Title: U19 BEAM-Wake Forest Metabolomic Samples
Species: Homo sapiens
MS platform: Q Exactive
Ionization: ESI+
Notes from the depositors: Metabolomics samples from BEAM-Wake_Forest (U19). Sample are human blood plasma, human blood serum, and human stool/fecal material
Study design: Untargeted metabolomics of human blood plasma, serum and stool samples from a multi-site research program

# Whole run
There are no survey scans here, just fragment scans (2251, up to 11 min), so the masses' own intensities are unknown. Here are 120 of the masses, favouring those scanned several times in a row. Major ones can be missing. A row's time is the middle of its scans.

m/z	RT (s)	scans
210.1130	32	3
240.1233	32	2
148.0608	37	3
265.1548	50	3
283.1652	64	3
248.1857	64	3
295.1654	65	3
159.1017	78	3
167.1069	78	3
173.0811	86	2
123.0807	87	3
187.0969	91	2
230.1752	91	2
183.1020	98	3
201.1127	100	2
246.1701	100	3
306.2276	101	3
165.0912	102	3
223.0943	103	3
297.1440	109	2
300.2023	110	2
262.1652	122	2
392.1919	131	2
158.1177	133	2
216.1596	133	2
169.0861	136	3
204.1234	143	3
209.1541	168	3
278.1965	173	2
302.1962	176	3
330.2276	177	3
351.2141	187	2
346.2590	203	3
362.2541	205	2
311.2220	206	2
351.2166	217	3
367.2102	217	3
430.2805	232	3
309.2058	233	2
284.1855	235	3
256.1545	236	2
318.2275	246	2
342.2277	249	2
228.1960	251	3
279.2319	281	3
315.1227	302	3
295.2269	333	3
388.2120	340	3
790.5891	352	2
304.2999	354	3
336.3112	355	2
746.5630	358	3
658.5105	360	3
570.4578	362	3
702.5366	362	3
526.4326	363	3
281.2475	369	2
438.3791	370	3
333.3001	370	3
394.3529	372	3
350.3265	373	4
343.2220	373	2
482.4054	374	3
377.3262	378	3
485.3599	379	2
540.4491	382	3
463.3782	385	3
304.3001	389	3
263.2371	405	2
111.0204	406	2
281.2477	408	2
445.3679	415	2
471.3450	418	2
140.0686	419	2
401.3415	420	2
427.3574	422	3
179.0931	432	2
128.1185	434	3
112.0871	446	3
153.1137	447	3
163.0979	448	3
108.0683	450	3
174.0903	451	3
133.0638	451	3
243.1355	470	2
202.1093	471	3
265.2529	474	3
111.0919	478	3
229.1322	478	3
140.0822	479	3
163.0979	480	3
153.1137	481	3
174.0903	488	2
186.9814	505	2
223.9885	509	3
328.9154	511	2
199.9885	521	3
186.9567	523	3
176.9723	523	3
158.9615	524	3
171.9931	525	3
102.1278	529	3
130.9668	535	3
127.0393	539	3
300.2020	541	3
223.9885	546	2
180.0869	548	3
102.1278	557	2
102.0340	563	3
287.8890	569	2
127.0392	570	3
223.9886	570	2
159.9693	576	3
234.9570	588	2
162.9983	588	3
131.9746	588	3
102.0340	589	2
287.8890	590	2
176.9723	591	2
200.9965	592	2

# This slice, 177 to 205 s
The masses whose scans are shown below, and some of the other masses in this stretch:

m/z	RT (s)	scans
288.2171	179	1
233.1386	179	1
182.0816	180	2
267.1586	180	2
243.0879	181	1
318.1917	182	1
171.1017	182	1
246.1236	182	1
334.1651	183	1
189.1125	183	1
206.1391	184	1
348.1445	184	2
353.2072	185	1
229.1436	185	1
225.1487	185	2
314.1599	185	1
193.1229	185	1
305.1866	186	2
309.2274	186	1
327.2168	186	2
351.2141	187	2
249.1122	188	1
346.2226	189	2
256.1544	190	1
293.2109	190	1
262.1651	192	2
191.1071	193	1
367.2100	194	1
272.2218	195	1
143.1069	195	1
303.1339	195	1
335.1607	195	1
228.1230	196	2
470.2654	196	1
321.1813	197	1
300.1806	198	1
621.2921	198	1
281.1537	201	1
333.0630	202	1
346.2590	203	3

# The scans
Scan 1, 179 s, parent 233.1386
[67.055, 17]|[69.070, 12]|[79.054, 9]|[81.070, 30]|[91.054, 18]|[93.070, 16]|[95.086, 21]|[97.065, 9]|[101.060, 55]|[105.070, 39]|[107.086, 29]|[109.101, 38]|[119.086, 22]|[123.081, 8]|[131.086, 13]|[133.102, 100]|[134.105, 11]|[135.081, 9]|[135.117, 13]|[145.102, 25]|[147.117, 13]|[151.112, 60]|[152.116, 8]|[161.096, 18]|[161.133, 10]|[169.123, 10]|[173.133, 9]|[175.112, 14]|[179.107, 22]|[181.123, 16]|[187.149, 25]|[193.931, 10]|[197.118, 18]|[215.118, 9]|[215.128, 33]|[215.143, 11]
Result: Ion C11H21O5+, likely [M+H]+ of C11H20O5; structure open.
Annotated peaks:
  67.055 C5H7+
  69.070 C5H9+
  79.054 C6H7+
  81.070 C6H9+
  91.054 C7H7+
  93.070 C7H9+
  95.086 C7H11+
  97.065 C6H9O+
  101.060 C5H9O2+
  105.070 C8H9+
  107.086 C8H11+
  109.101 C8H13+
  119.086 C9H11+
  123.081 C8H11O+
  131.086 C10H11+
  133.102 C10H13+
  135.081 C9H11O+
  135.117 C10H15+
  151.112 C10H15O+
  161.096 C11H13O+
  169.123 C10H17O2+ (CH2O2 + H2O lost)
  179.107 C11H15O2+ (3 H2O lost)
  197.118 C11H17O3+ (2 H2O lost)
  215.128 C11H19O4+ (H2O lost)

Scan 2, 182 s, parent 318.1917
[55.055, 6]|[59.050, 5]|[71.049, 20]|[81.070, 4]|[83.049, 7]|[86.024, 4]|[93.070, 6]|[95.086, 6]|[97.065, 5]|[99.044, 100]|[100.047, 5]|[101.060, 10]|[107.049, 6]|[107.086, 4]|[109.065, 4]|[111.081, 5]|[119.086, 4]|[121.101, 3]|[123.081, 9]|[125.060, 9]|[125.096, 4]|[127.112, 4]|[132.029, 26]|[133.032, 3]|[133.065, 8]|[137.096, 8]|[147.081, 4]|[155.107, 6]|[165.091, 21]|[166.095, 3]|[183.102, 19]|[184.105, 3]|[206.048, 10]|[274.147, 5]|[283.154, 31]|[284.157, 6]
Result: Composition C15H28NO6+; not identified further.
Annotated peaks:
  55.055 C4H7+
  59.050 C3H7O+
  71.049 C4H7O+
  83.049 C5H7O+
  93.070 C7H9+
  95.086 C7H11+
  97.065 C6H9O+
  99.044 C5H7O2+
  101.060 C5H9O2+
  107.049 C7H7O+
  107.086 C8H11+
  109.065 C7H9O+
  111.081 C7H11O+
  123.081 C8H11O+
  125.060 C7H9O2+
  127.112 C8H15O+
  133.065 C9H9O+
  137.096 C9H13O+
  147.081 C10H11O+
  155.107 C9H15O2+
  165.091 C10H13O2+
  183.102 C10H15O3+
  283.154 C15H23O5+ (H2O + NH3 lost)

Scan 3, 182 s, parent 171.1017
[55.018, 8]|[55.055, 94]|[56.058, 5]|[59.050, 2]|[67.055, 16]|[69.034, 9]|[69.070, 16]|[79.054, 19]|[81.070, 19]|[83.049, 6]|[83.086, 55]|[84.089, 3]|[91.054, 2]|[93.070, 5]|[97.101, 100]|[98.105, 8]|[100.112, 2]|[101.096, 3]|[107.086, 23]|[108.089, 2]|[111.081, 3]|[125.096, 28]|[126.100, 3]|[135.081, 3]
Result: Composition C9H15O3+; not identified further. Class: Lactones.
Annotated peaks:
  55.018 C3H3O+
  55.055 C4H7+
  67.055 C5H7+
  69.034 C4H5O+
  69.070 C5H9+
  79.054 C6H7+ (C3H8O3 lost)
  81.070 C6H9+ (C3H6O3 lost)
  83.049 C5H7O+ (C4H8O2 lost)
  83.086 C6H11+ (C3H4O3 lost)
  93.070 C7H9+ (C2H6O3 lost)
  97.101 C7H13+ (C2H2O3 lost)
  107.086 C8H11+ (CH2O2 + H2O lost)
  125.096 C8H13O+ (CH2O2 lost)

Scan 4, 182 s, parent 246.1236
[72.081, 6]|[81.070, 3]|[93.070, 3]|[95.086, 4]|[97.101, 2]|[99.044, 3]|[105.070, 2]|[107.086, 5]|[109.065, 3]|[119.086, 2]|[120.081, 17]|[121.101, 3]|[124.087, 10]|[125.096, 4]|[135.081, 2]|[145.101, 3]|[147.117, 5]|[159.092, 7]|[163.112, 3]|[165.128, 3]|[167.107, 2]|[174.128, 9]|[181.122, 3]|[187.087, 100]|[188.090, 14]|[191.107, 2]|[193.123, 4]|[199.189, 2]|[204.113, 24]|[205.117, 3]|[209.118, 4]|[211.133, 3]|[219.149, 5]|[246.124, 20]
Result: Ion C13H16N3O2+, likely [M+H]+ of C13H15N3O2; structure open.
Annotated peaks:
  72.081 C4H10N+
  107.086 C8H11+
  120.081 C8H10N+
  124.087 C6H10N3+
  147.117 C11H15+ (C2HN3O2 lost)
  159.092 C10H11N2+ (C3H5NO2 lost)
  174.128 C12H16N+ (CN2O2 lost)
  187.087 C11H11N2O+ (C2H5NO lost)
  204.113 C11H14N3O+ (C2H2O lost)
  246.124 C13H16N3O2+ (precursor)
Possible structures for C13H15N3O2 [M+H]+ (probability):
  10% CC(=O)NC1CC2C(=O)Nc3ccccc3N2C1
  3% 4-Acetamidoantipyrine, CC(=O)Nc1c(C)n(C)n(-c2ccccc2)c1=O
  87% something else

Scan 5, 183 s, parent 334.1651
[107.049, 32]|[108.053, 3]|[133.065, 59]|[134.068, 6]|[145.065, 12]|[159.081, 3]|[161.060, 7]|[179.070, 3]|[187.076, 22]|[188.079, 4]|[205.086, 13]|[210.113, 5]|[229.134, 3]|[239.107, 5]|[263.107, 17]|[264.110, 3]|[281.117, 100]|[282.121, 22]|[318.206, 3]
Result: Ion C18H24NO5+, likely [M+NH4]+ of C18H20O5; structure open.
Annotated peaks:
  107.049 C7H7O+
  133.065 C9H9O+
  145.065 C10H9O+
  161.060 C10H9O2+
  187.076 C12H11O2+
  205.086 C12H13O3+
  210.113 C11H16NO3+
  239.107 C16H15O2+
  263.107 C18H15O2+
  281.117 C18H17O3+ (2 H2O + NH3 lost)

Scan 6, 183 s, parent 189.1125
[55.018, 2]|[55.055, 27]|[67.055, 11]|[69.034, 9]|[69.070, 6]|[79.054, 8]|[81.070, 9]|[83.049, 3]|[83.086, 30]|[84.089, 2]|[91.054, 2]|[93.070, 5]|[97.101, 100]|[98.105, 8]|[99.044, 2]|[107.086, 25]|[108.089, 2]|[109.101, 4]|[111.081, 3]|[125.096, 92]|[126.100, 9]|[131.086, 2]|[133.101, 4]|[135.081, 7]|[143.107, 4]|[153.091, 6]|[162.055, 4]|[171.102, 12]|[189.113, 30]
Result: [M+H]+, C9H16O4, O=C(O)CCCCCCCC(=O)O, Azelaic acid [level 2] Lipid shorthand: FA 9:1;O2. Belongs to Lipids and lipid-like molecules / Fatty Acyls.
Annotated peaks:
  55.018 C3H3O+
  55.055 C4H7+
  67.055 C5H7+
  69.034 C4H5O+
  69.070 C5H9+
  79.054 C6H7+
  81.070 C6H9+
  83.049 C5H7O+
  83.086 C6H11+
  91.054 C7H7+
  93.070 C7H9+
  97.101 C7H13+ (C2H4O4 lost)
  107.086 C8H11+
  109.101 C8H13+ (CH4O4 lost)
  111.081 C7H11O+ (C2H6O3 lost)
  125.096 C8H13O+ (CH2O2 + H2O lost)
  135.081 C9H11O+ (3 H2O lost)
  143.107 C8H15O2+ (CH2O2 lost)
  153.091 C9H13O2+ (2 H2O lost)
  171.102 C9H15O3+ (H2O lost)
  189.113 C9H17O4+ (precursor)

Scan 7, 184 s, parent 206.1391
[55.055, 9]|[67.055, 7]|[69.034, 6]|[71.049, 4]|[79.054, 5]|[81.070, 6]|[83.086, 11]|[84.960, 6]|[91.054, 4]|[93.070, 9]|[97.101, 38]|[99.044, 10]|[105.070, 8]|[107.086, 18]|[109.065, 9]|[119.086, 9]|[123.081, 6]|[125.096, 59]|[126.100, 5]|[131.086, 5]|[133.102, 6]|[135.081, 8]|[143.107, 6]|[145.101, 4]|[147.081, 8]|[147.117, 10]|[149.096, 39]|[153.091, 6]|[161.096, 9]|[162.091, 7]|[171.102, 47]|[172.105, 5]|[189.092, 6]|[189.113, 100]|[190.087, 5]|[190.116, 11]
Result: Appears at about the same time as scan 6, and together they fit one molecule, C9H16O4, as [M+H]+ there and [M+NH4]+ here. That would make the ion C9H20NO4+.
Annotated peaks:
  55.055 C4H7+
  67.055 C5H7+
  71.049 C4H7O+
  79.054 C6H7+
  81.070 C6H9+
  83.086 C6H11+
  93.070 C7H9+
  97.101 C7H13+
  99.044 C5H7O2+
  105.070 C8H9+
  107.086 C8H11+
  109.065 C7H9O+
  123.081 C8H11O+
  125.096 C8H13O+
  135.081 C9H11O+
  143.107 C8H15O2+ (CH5NO2 lost)
  153.091 C9H13O2+ (2 H2O + NH3 lost)
  171.102 C9H15O3+ (H2O + NH3 lost)
  189.113 C9H17O4+ (NH3 lost)

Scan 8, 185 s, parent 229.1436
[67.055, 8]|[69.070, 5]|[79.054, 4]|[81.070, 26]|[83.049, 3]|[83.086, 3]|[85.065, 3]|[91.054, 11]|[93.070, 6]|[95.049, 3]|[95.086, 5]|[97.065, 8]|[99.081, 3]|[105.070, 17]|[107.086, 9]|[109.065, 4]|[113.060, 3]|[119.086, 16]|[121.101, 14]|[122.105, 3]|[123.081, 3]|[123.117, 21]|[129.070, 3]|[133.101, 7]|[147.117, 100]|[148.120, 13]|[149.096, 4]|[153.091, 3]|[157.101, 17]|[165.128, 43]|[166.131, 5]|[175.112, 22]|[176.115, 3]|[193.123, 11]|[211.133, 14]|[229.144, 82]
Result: C12H20O4, [M+H]+: FA 12:2;O2 or an isomer (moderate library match). Belongs to fatty acid.
Annotated peaks:
  67.055 C5H7+
  69.070 C5H9+
  79.054 C6H7+
  81.070 C6H9+
  83.049 C5H7O+
  83.086 C6H11+
  85.065 C5H9O+
  91.054 C7H7+
  93.070 C7H9+
  95.049 C6H7O+
  95.086 C7H11+
  97.065 C6H9O+
  99.081 C6H11O+
  105.070 C8H9+
  107.086 C8H11+
  109.065 C7H9O+
  113.060 C6H9O2+
  119.086 C9H11+
  121.101 C9H13+
  123.081 C8H11O+
  123.117 C9H15+
  129.070 C10H9+
  133.101 C10H13+
  147.117 C11H15+
  157.101 C12H13+
  165.128 C11H17O+ (CH2O2 + H2O lost)
  175.112 C12H15O+ (3 H2O lost)
  193.123 C12H17O2+ (2 H2O lost)
  229.144 C12H21O4+ (precursor)

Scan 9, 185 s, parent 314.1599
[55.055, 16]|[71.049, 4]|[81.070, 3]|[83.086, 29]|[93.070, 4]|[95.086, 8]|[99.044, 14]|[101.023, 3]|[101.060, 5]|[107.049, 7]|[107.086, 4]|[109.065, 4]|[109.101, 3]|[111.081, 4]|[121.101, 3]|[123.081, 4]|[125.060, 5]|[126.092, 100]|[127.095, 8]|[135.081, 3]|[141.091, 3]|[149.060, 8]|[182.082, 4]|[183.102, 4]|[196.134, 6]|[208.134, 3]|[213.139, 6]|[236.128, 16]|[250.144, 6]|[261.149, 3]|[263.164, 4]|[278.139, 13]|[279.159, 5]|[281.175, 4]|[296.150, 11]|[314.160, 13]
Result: Composition C15H24NO6+; not identified further. Class: Carboxylic acids and derivatives.
Annotated peaks:
  55.055 C4H7+
  83.086 C6H11+
  95.086 C7H11+
  99.044 C5H7O2+
  101.060 C5H9O2+
  107.049 C7H7O+
  125.060 C7H9O2+
  126.092 C7H12NO+
  149.060 C9H9O2+
  182.082 C9H12NO3+
  183.102 C10H15O3+
  196.134 C11H18NO2+
  236.128 C13H18NO3+ (C2H6O3 lost)
  250.144 C14H20NO3+ (CH2O2 + H2O lost)
  278.139 C15H20NO4+ (2 H2O lost)
  296.150 C15H22NO5+ (H2O lost)
  314.160 C15H24NO6+ (precursor)

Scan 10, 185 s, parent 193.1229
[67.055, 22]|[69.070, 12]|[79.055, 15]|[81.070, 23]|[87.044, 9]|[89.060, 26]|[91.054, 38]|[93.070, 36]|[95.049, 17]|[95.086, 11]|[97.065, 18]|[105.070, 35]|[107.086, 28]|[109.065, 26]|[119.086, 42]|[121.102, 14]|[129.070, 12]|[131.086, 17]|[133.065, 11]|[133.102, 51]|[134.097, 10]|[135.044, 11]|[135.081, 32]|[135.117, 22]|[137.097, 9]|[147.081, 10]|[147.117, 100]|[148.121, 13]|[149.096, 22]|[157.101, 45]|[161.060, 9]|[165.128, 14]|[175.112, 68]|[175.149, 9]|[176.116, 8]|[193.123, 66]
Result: Appears at about the same time as scan 8, and the two masses fit one molecule, C12H20O4, as [M+H]+ there and [M+H-2H2O]+ here. That would make the ion C12H17O2+.
Annotated peaks:
  67.055 C5H7+
  69.070 C5H9+
  79.055 C6H7+
  81.070 C6H9+
  87.044 C4H7O2+
  91.054 C7H7+
  93.070 C7H9+
  95.049 C6H7O+ (C6H10O lost)
  95.086 C7H11+ (C5H6O2 lost)
  97.065 C6H9O+ (C6H8O lost)
  105.070 C8H9+ (C4H8O2 lost)
  107.086 C8H11+ (C4H6O2 lost)
  109.065 C7H9O+ (C5H8O lost)
  119.086 C9H11+ (C3H6O2 lost)
  121.102 C9H13+ (C3H4O2 lost)
  129.070 C10H9+
  131.086 C10H11+ (C2H6O2 lost)
  133.065 C9H9O+ (C3H8O lost)
  133.102 C10H13+ (C2H4O2 lost)
  135.044 C8H7O2+ (C4H10 lost)
  135.081 C9H11O+ (C3H6O lost)
  135.117 C10H15+ (C2H2O2 lost)
  137.097 C9H13O+ (C3H4O lost)
  147.081 C10H11O+ (C2H6O lost)
  147.117 C11H15+ (CH2O2 lost)
  149.096 C10H13O+ (C2H4O lost)
  157.101 C12H13+ (2 H2O lost)
  165.128 C11H17O+ (CO lost)
  175.112 C12H15O+ (H2O lost)
  193.123 C12H17O2+ (precursor)

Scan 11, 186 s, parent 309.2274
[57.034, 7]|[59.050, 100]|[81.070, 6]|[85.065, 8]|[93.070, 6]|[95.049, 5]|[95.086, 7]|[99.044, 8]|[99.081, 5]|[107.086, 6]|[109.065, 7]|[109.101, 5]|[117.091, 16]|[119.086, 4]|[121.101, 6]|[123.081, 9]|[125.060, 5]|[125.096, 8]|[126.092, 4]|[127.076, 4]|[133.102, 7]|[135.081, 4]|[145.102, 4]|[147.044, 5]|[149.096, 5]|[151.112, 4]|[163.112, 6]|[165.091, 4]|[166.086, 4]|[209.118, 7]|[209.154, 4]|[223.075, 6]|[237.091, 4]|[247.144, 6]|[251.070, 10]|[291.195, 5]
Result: Ion C15H33O6+, likely [M+H]+ of C15H32O6; structure open.
Annotated peaks:
  57.034 C3H5O+
  59.050 C3H7O+
  81.070 C6H9+
  85.065 C5H9O+
  93.070 C7H9+
  95.049 C6H7O+
  95.086 C7H11+
  99.044 C5H7O2+
  99.081 C6H11O+
  107.086 C8H11+
  109.065 C7H9O+
  109.101 C8H13+
  117.091 C6H13O2+
  119.086 C9H11+
  121.101 C9H13+
  123.081 C8H11O+
  125.060 C7H9O2+
  125.096 C8H13O+
  133.102 C10H13+
  145.102 C11H13+
  149.096 C10H13O+
  151.112 C10H15O+
  163.112 C11H15O+
Possible structures for C15H32O6 [M+H]+ (probability):
  19% PPG (5), CC(O)COC(C)COC(C)COC(C)COC(C)CO
  4% CC(O)COCC(C)OC(C)COCC(C)OC(C)CO
  77% something else

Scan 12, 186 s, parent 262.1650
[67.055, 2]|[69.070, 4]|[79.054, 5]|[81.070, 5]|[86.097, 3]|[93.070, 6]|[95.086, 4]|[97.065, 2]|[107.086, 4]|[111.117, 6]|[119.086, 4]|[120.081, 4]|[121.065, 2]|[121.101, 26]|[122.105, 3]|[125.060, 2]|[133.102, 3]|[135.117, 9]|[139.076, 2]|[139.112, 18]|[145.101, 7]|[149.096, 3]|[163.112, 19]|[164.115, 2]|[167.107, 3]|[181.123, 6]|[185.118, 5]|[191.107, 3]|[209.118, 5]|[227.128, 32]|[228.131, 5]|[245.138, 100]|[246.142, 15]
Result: Composition C12H24NO5+; not identified further.
Annotated peaks:
  79.054 C6H7+
  81.070 C6H9+
  93.070 C7H9+
  95.086 C7H11+
  111.117 C8H15+
  121.101 C9H13+
  135.117 C10H15+
  139.112 C9H15O+
  145.101 C11H13+
  163.112 C11H15O+
  181.123 C11H17O2+
  185.118 C10H17O3+ (C2H7NO2 lost)
  209.118 C12H17O3+ (2 H2O + NH3 lost)
  227.128 C12H19O4+ (H2O + NH3 lost)
  245.138 C12H21O5+ (NH3 lost)

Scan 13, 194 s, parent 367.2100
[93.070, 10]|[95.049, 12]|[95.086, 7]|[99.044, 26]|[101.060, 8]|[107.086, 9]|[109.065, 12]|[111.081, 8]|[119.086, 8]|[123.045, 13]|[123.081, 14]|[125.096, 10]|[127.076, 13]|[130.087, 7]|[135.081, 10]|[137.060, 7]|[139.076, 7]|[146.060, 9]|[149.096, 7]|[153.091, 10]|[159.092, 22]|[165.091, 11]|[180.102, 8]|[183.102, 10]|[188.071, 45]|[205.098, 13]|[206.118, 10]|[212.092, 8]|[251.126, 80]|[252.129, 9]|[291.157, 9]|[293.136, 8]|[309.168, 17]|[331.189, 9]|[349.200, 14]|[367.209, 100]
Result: Ion formula probably C18H32NaO6+. This scan alone may not settle the call.
Annotated peaks:
  93.070 C7H9+
  95.049 C6H7O+
  95.086 C7H11+
  99.044 C5H7O2+
  101.060 C5H9O2+
  107.086 C8H11+
  109.065 C7H9O+
  111.081 C7H11O+
  119.086 C9H11+
  123.045 C7H7O2+
  123.081 C8H11O+
  125.096 C8H13O+
  127.076 C7H11O2+
  135.081 C9H11O+
  137.060 C8H9O2+
  139.076 C8H11O2+
  149.096 C10H13O+
  153.091 C9H13O2+
  165.091 C10H13O2+
  183.102 C10H15O3+
  251.126 C12H20NaO4+
  291.157 C15H24NaO4+ (C3H8O2 lost)
  293.136 C14H22NaO5+ (C4H10O lost)
  309.168 C15H26NaO5+ (C3H6O lost)
  349.200 C18H30NaO5+ (H2O lost)
  367.209 C18H32NaO6+ (precursor)

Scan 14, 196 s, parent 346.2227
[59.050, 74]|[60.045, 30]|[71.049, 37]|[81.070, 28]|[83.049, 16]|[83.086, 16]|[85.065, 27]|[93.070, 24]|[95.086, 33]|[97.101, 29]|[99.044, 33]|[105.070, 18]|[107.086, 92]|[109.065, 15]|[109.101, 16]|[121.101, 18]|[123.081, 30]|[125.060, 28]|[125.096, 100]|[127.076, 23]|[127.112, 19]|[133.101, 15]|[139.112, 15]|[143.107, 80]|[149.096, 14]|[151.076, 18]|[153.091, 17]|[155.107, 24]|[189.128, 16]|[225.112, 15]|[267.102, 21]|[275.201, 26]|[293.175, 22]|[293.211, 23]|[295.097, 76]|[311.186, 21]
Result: Composition C17H32NO6+; not identified further. This scan alone may not settle the call.
Annotated peaks:
  59.050 C3H7O+
  71.049 C4H7O+
  81.070 C6H9+
  83.049 C5H7O+
  83.086 C6H11+
  85.065 C5H9O+
  93.070 C7H9+
  95.086 C7H11+
  97.101 C7H13+
  99.044 C5H7O2+
  105.070 C8H9+
  107.086 C8H11+
  109.065 C7H9O+
  109.101 C8H13+
  121.101 C9H13+
  123.081 C8H11O+
  125.060 C7H9O2+
  125.096 C8H13O+
  127.076 C7H11O2+
  127.112 C8H15O+
  133.101 C10H13+
  139.112 C9H15O+
  143.107 C8H15O2+
  149.096 C10H13O+
  151.076 C9H11O2+
  153.091 C9H13O2+
  155.107 C9H15O2+
  189.128 C13H17O+
  293.175 C17H25O4+ (2 H2O + NH3 lost)
  311.186 C17H27O5+ (H2O + NH3 lost)

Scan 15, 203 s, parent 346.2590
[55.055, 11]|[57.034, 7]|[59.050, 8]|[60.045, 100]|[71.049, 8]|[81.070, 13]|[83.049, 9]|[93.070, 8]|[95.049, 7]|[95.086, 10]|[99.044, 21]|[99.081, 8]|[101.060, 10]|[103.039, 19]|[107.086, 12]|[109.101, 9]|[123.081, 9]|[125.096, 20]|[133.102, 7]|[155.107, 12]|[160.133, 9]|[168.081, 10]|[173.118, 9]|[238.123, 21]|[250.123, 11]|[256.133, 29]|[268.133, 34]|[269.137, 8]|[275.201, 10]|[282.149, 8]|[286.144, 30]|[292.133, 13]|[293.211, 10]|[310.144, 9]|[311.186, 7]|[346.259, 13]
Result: Ion formula probably C18H36NO5+. This scan alone may not settle the call.
Annotated peaks:
  55.055 C4H7+
  57.034 C3H5O+
  59.050 C3H7O+
  71.049 C4H7O+
  81.070 C6H9+
  83.049 C5H7O+
  93.070 C7H9+
  95.049 C6H7O+
  95.086 C7H11+
  99.044 C5H7O2+
  99.081 C6H11O+
  101.060 C5H9O2+
  103.039 C4H7O3+
  107.086 C8H11+
  109.101 C8H13+
  123.081 C8H11O+
  125.096 C8H13O+
  133.102 C10H13+
  155.107 C9H15O2+
  160.133 C8H18NO2+
  173.118 C9H17O3+
  275.201 C18H27O2+
  293.211 C18H29O3+ (2 H2O + NH3 lost)
  346.259 C18H36NO5+ (precursor)

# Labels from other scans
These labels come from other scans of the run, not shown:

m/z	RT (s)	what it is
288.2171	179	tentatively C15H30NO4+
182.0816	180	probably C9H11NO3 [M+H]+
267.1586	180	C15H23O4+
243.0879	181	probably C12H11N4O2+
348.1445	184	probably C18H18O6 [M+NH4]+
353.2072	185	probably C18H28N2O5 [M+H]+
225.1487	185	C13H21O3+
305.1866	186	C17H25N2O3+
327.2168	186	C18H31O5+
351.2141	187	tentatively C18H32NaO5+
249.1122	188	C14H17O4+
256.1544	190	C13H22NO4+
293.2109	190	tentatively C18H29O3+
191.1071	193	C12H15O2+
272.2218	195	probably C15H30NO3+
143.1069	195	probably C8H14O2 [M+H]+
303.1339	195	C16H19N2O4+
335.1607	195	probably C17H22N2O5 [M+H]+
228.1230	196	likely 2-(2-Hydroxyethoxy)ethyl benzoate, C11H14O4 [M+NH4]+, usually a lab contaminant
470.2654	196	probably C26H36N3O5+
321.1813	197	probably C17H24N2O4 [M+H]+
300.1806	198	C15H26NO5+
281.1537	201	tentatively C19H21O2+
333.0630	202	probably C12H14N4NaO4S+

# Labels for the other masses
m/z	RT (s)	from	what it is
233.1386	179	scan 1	probably C11H20O5 [M+H]+
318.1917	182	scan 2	C15H28NO6+
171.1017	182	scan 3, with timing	probably [M+H-H2O]+ of the molecule that gives 189.1125 (putatively Azelaic acid)
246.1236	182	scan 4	probably C13H15N3O2 [M+H]+
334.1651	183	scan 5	probably C18H20O5 [M+NH4]+
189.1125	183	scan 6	putatively Azelaic acid, C9H16O4 [M+H]+
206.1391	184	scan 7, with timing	probably [M+NH4]+ of the molecule that gives 189.1125 (putatively Azelaic acid)
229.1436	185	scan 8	tentatively FA 12:2;O2 or an isomer, C12H20O4 [M+H]+
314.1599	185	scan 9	C15H24NO6+
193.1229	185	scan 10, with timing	probably [M+H-2H2O]+ of the molecule that gives 229.1436 (tentatively FA 12:2;O2 or an isomer)
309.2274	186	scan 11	probably C15H32O6 [M+H]+
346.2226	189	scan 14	probably C17H32NO6+
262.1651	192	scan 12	C12H24NO5+
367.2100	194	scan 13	tentatively C18H32NaO6+
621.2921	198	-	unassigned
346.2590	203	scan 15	tentatively C18H36NO5+

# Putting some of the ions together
- At 183 s, 3 masses probably come from one molecule, putatively Azelaic acid (C9H16O4): 189.1125 [M+H]+, 206.1391 [M+NH4]+ and 171.1017 [M+H-H2O]+.
- At 185 s, 2 masses probably come from one molecule, tentatively FA 12:2;O2 or an isomer (C12H20O4): 229.1436 [M+H]+ and 193.1229 [M+H-2H2O]+.